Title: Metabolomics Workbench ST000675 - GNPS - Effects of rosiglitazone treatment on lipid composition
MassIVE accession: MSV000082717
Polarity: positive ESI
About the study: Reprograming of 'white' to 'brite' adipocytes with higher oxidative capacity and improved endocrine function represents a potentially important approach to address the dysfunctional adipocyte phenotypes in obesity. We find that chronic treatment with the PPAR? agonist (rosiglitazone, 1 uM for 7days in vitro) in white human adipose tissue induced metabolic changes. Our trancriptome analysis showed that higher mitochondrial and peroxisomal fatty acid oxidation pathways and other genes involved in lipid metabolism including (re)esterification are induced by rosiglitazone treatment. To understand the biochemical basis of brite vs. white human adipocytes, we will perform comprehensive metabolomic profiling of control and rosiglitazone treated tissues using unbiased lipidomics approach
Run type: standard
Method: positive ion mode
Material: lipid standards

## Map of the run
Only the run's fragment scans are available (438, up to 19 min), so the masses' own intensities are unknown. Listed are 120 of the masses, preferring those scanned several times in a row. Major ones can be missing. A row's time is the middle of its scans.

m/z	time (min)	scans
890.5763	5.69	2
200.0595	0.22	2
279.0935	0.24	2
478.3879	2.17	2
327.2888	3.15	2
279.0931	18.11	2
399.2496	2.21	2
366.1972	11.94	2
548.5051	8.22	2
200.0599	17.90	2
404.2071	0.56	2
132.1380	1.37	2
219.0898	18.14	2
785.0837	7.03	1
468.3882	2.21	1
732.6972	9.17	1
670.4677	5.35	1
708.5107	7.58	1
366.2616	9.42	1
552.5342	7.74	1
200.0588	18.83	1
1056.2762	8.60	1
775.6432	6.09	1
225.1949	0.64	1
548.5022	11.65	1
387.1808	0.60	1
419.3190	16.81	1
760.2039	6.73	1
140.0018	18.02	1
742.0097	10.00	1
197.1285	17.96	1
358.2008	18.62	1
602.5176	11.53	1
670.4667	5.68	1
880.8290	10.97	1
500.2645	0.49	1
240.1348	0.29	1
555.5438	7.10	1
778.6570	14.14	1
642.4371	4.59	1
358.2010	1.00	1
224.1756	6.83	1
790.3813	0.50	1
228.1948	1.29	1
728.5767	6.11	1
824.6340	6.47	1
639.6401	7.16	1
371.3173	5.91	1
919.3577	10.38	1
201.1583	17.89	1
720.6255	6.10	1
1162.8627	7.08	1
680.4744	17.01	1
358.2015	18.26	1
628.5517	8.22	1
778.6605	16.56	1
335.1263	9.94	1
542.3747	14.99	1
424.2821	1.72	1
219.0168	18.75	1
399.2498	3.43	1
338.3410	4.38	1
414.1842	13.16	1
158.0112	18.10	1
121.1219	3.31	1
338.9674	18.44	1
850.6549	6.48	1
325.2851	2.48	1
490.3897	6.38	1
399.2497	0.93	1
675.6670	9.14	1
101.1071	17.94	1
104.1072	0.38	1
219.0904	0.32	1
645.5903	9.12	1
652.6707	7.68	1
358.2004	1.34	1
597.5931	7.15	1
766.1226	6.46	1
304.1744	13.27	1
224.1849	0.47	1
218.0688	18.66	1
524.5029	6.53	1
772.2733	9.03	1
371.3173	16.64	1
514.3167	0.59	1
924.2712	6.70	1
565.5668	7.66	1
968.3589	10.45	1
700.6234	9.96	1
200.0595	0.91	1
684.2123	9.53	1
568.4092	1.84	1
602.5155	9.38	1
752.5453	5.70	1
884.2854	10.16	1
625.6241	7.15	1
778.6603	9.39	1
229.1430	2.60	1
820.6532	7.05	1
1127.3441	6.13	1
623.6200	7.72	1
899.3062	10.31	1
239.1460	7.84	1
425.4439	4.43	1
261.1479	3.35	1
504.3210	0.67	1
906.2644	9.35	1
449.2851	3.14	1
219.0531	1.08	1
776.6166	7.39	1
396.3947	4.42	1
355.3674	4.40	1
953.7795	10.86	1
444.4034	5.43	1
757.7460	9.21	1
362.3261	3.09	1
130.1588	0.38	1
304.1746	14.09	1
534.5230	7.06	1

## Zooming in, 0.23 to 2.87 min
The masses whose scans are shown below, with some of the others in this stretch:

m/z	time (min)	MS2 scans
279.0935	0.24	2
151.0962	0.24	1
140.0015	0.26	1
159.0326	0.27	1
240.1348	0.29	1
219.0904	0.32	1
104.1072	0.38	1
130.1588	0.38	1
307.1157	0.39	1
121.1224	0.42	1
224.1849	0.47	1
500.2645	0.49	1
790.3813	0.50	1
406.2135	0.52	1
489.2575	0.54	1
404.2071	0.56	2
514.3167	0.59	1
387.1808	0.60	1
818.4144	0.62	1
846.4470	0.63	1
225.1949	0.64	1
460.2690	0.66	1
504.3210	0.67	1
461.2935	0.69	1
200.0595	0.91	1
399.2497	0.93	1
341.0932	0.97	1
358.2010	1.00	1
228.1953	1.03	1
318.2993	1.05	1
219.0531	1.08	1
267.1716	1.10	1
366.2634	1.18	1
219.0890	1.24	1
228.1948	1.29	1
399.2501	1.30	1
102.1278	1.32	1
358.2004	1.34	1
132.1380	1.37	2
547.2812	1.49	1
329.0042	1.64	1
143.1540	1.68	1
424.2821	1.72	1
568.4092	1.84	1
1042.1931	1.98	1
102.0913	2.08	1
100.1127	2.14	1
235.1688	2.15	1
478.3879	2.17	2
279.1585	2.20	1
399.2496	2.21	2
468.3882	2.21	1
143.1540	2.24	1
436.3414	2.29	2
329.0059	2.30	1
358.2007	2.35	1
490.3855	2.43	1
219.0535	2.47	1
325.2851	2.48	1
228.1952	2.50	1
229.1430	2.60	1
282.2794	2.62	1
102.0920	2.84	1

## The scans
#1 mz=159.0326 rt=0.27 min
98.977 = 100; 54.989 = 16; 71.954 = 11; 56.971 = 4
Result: Reads as inorganic or metal-containing ion. Confidence 0.80.

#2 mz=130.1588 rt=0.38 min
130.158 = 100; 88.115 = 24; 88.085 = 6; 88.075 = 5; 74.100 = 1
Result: Ion formula C8H20N+; adduct and structure open. A better scan would help confirm this.

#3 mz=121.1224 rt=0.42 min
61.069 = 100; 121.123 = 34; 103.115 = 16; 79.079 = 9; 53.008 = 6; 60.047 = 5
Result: Best ion formula, uncertain: C6H17O2+. Some main peaks are unassigned, so the spectrum may be mixed.

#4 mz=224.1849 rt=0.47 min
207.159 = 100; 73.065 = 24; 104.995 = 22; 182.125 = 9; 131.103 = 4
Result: Best ion formula, uncertain: C10H26NO4+. The call may need more than this one scan. Confidence 0.57.
Assigned peaks:
73.065 C4H9O+
207.159 C10H23O4+

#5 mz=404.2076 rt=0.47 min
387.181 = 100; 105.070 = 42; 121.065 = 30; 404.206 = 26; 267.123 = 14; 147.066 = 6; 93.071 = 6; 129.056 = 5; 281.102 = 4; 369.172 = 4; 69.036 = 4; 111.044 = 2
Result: Ion C22H30NO6+, likely [M+NH4]+ of C22H26O6; structure open. Confidence 0.99.
Assigned peaks:
93.071 C7H9+
105.070 C8H9+
121.065 C8H9O+
129.056 C6H9O3+
147.066 C6H11O4+
267.123 C14H19O5+
281.102 C14H17O6+
369.172 C22H25O5+
387.181 C22H27O6+
404.206 precursor
Candidates for C22H26O6 [M+NH4]+, with the chance of each:
Cc1ccc(C2OC3COC(c4ccc(C)cc4)OC3C(C(O)CO)O2)cc1 0.47
Cc1cccc(C2OC3COC(c4cccc(C)c4)OC3C(C(O)CO)O2)c1 0.06
Cc1ccccc1C1OC2COC(c3ccccc3C)OC2C(C(O)CO)O1 0.05
Cc1ccc(C2OCC(C3OC(c4ccc(C)cc4)OC3C(O)CO)O2)cc1 0.04
none of these 0.38

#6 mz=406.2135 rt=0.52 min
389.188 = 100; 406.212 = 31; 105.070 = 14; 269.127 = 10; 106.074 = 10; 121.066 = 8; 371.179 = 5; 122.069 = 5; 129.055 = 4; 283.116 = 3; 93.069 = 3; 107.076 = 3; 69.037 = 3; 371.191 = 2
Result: Best ion formula, uncertain: C22H30NO6+. The selected precursor is its M+2 isotope peak.

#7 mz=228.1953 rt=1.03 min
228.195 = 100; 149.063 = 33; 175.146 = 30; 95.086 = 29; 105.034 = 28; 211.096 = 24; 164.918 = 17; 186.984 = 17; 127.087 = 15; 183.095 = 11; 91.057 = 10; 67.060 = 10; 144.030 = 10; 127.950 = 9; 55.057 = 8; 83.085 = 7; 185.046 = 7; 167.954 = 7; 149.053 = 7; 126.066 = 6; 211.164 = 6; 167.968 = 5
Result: Best ion formula, uncertain: C13H26NO2+. The call may need more than this one scan.

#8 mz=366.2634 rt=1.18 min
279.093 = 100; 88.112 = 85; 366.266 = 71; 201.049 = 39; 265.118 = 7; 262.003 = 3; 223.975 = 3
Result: Best ion formula, uncertain: C21H36NO4+. A better scan would help confirm this.

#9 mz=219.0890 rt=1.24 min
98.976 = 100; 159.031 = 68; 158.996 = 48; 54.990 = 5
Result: Reads as metal adduct ion. Confidence 0.71.

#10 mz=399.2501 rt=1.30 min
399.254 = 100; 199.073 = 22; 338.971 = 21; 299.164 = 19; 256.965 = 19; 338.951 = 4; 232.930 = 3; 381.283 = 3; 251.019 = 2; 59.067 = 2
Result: Likely Tri(butoxyethyl)phosphate, CCCCOCCOP(=O)(OCCOCCCC)OCCOCCCC or a close isomer (C18H39O7P, [M+H]+).

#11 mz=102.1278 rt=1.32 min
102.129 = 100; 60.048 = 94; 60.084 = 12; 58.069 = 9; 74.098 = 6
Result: Best ion formula, uncertain: C6H16N+.

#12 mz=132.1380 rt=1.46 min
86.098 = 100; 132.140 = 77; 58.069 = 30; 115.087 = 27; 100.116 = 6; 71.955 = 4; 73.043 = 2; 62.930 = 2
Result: Ion C7H18NO+, likely [M+H]+ of C7H17NO; structure open. Confidence 0.90. Class: Organonitrogen compounds.
Assigned peaks:
86.098 C5H12N+

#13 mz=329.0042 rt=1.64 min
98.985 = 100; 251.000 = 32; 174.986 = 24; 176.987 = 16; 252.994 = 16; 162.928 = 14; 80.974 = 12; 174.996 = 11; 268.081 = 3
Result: No formula scored well. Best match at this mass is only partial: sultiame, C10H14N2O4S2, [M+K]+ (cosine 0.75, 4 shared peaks).

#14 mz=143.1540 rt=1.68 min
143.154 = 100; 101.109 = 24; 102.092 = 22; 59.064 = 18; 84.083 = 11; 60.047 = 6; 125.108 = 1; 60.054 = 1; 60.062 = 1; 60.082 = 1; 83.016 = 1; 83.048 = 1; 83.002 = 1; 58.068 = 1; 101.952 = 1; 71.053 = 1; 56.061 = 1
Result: Best ion formula, uncertain: C8H19N2+. This ion alone may not settle the call.

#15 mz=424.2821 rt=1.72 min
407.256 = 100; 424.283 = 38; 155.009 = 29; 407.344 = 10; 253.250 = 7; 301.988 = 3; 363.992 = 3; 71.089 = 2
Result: Mass differences fit NH3 to 407.256. Tentative formulas, best first: C22H38N3O5+ 0.34. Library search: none.

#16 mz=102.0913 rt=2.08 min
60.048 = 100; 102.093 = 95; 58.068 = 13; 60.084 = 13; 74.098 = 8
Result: Best ion formula, uncertain: C5H12NO+.

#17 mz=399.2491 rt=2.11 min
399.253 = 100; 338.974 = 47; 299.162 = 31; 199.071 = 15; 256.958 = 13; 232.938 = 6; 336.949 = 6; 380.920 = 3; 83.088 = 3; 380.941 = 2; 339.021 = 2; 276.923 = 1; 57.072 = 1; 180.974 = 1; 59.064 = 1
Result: Best ion formula, uncertain: C18H40O7P+.

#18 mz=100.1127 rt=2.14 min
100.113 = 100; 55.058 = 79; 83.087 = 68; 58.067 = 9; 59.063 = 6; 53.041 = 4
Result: Ion formula C6H14N+; adduct and structure open.

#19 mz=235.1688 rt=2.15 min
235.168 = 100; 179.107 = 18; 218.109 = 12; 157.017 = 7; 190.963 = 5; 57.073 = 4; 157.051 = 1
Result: Ion formula C15H23O2+; adduct and structure open. A better scan would help confirm this.

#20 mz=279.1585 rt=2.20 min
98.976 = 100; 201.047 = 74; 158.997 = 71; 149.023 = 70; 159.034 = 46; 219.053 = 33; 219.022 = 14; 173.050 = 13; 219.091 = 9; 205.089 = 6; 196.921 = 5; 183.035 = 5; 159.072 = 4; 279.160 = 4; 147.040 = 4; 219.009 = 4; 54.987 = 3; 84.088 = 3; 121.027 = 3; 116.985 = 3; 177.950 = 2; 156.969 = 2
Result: Best ion formula, uncertain: C16H23O4+. Possibly formed in the source. Some main peaks are unassigned, so the spectrum may be mixed.

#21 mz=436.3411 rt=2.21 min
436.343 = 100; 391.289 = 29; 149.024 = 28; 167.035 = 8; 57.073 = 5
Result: Ion C26H46NO4+, likely [M+NH4]+ of C26H42O4; structure open. Confidence 0.93. Class: Benzene and substituted derivatives.
Assigned peaks:
149.024 C8H5O3+
167.035 C8H7O4+
391.289 C24H39O4+
436.343 precursor

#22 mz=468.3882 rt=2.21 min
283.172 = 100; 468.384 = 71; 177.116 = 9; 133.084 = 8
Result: Ion formula C24H54NO7+; adduct and structure open. A better scan would help confirm this.

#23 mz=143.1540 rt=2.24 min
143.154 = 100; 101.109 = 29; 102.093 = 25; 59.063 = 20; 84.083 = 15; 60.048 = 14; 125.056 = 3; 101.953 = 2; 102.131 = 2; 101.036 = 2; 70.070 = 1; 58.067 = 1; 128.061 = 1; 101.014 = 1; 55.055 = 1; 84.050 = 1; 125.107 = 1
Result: Best ion formula, uncertain: C8H19N2+. This ion alone may not settle the call.

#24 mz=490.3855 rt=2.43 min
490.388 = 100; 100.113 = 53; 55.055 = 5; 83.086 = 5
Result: Best ion formula, uncertain: C30H52NO4+. Confidence 0.87.
Assigned peaks:
55.055 C4H7+
83.086 C6H11+
100.113 C6H14N+
490.388 precursor

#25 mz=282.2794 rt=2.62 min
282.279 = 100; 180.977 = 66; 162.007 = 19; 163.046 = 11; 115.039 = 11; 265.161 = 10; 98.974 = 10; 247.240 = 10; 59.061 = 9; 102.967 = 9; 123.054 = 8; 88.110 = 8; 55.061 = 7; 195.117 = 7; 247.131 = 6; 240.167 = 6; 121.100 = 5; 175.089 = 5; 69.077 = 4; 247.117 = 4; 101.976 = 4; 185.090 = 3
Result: Best ion formula, uncertain: C18H36NO+. A better scan would help confirm this.

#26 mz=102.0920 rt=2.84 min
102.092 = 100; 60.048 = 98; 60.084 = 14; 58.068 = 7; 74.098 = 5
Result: Best ion formula, uncertain: C5H12NO+.

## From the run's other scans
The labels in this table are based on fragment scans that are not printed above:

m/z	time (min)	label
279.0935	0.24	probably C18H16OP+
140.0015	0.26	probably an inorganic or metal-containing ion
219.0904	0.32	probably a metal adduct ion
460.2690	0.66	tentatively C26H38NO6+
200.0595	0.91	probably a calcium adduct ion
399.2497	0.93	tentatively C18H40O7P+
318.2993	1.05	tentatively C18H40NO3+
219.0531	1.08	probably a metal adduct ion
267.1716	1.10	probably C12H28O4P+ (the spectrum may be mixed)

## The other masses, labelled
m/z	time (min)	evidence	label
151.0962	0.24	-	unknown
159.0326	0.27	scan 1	probably an inorganic or metal-containing ion
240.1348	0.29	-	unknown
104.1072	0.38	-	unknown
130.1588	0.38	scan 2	probably C8H20N+
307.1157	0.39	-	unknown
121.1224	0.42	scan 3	tentatively C6H17O2+ (the spectrum may be mixed)
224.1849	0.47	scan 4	tentatively C10H26NO4+
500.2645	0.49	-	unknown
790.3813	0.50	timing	probably [2M+NH4]+ of the molecule that gives 404.2071 (C22H26O6)
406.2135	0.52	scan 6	perhaps an isotope peak of C22H30NO6+
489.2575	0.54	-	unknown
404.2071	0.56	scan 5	probably C22H26O6 [M+NH4]+
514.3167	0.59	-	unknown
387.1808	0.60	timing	probably [M+H]+ of the molecule that gives 404.2071 (C22H26O6)
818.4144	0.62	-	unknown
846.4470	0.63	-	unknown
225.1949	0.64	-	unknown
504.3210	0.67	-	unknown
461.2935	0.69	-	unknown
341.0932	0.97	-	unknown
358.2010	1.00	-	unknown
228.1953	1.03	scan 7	tentatively C13H26NO2+
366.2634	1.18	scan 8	tentatively C21H36NO4+
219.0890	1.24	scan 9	probably a metal adduct ion
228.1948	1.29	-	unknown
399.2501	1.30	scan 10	likely Tri(butoxyethyl)phosphate or an isomer, C18H39O7P [M+H]+, usually a lab contaminant
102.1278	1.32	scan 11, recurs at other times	tentatively C6H16N+ (perhaps background, or a peak's tail)
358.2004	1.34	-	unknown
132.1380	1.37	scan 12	probably C7H17NO [M+H]+
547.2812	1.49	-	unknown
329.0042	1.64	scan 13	unknown
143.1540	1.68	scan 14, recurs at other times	tentatively C8H19N2+ (perhaps background, or a peak's tail)
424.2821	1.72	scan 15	unknown
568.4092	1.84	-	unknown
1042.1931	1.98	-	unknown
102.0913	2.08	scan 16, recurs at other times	tentatively C5H12NO+ (perhaps background, or a peak's tail)
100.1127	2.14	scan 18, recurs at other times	probably C6H14N+ (perhaps background, or a peak's tail)
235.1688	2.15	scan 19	probably C15H23O2+
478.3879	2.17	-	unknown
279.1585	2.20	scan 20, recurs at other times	tentatively C16H23O4+ (the spectrum may be mixed) (perhaps background, or a peak's tail)
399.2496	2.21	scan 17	tentatively C18H40O7P+
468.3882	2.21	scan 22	probably C24H54NO7+
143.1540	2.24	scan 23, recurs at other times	tentatively C8H19N2+ (perhaps background, or a peak's tail)
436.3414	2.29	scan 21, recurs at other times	probably C26H42O4 [M+NH4]+ (perhaps background, or a peak's tail)
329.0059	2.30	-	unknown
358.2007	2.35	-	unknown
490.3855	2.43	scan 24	tentatively C30H52NO4+
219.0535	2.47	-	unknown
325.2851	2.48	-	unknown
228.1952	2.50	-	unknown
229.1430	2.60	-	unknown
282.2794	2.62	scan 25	tentatively C18H36NO+
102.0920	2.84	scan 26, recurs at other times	tentatively C5H12NO+ (perhaps background, or a peak's tail)

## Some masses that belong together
- At 0.56 min, 3 masses probably come from one molecule, C22H26O6: 404.2071 [M+NH4]+, 387.1808 [M+H]+ and 790.3813 [2M+NH4]+.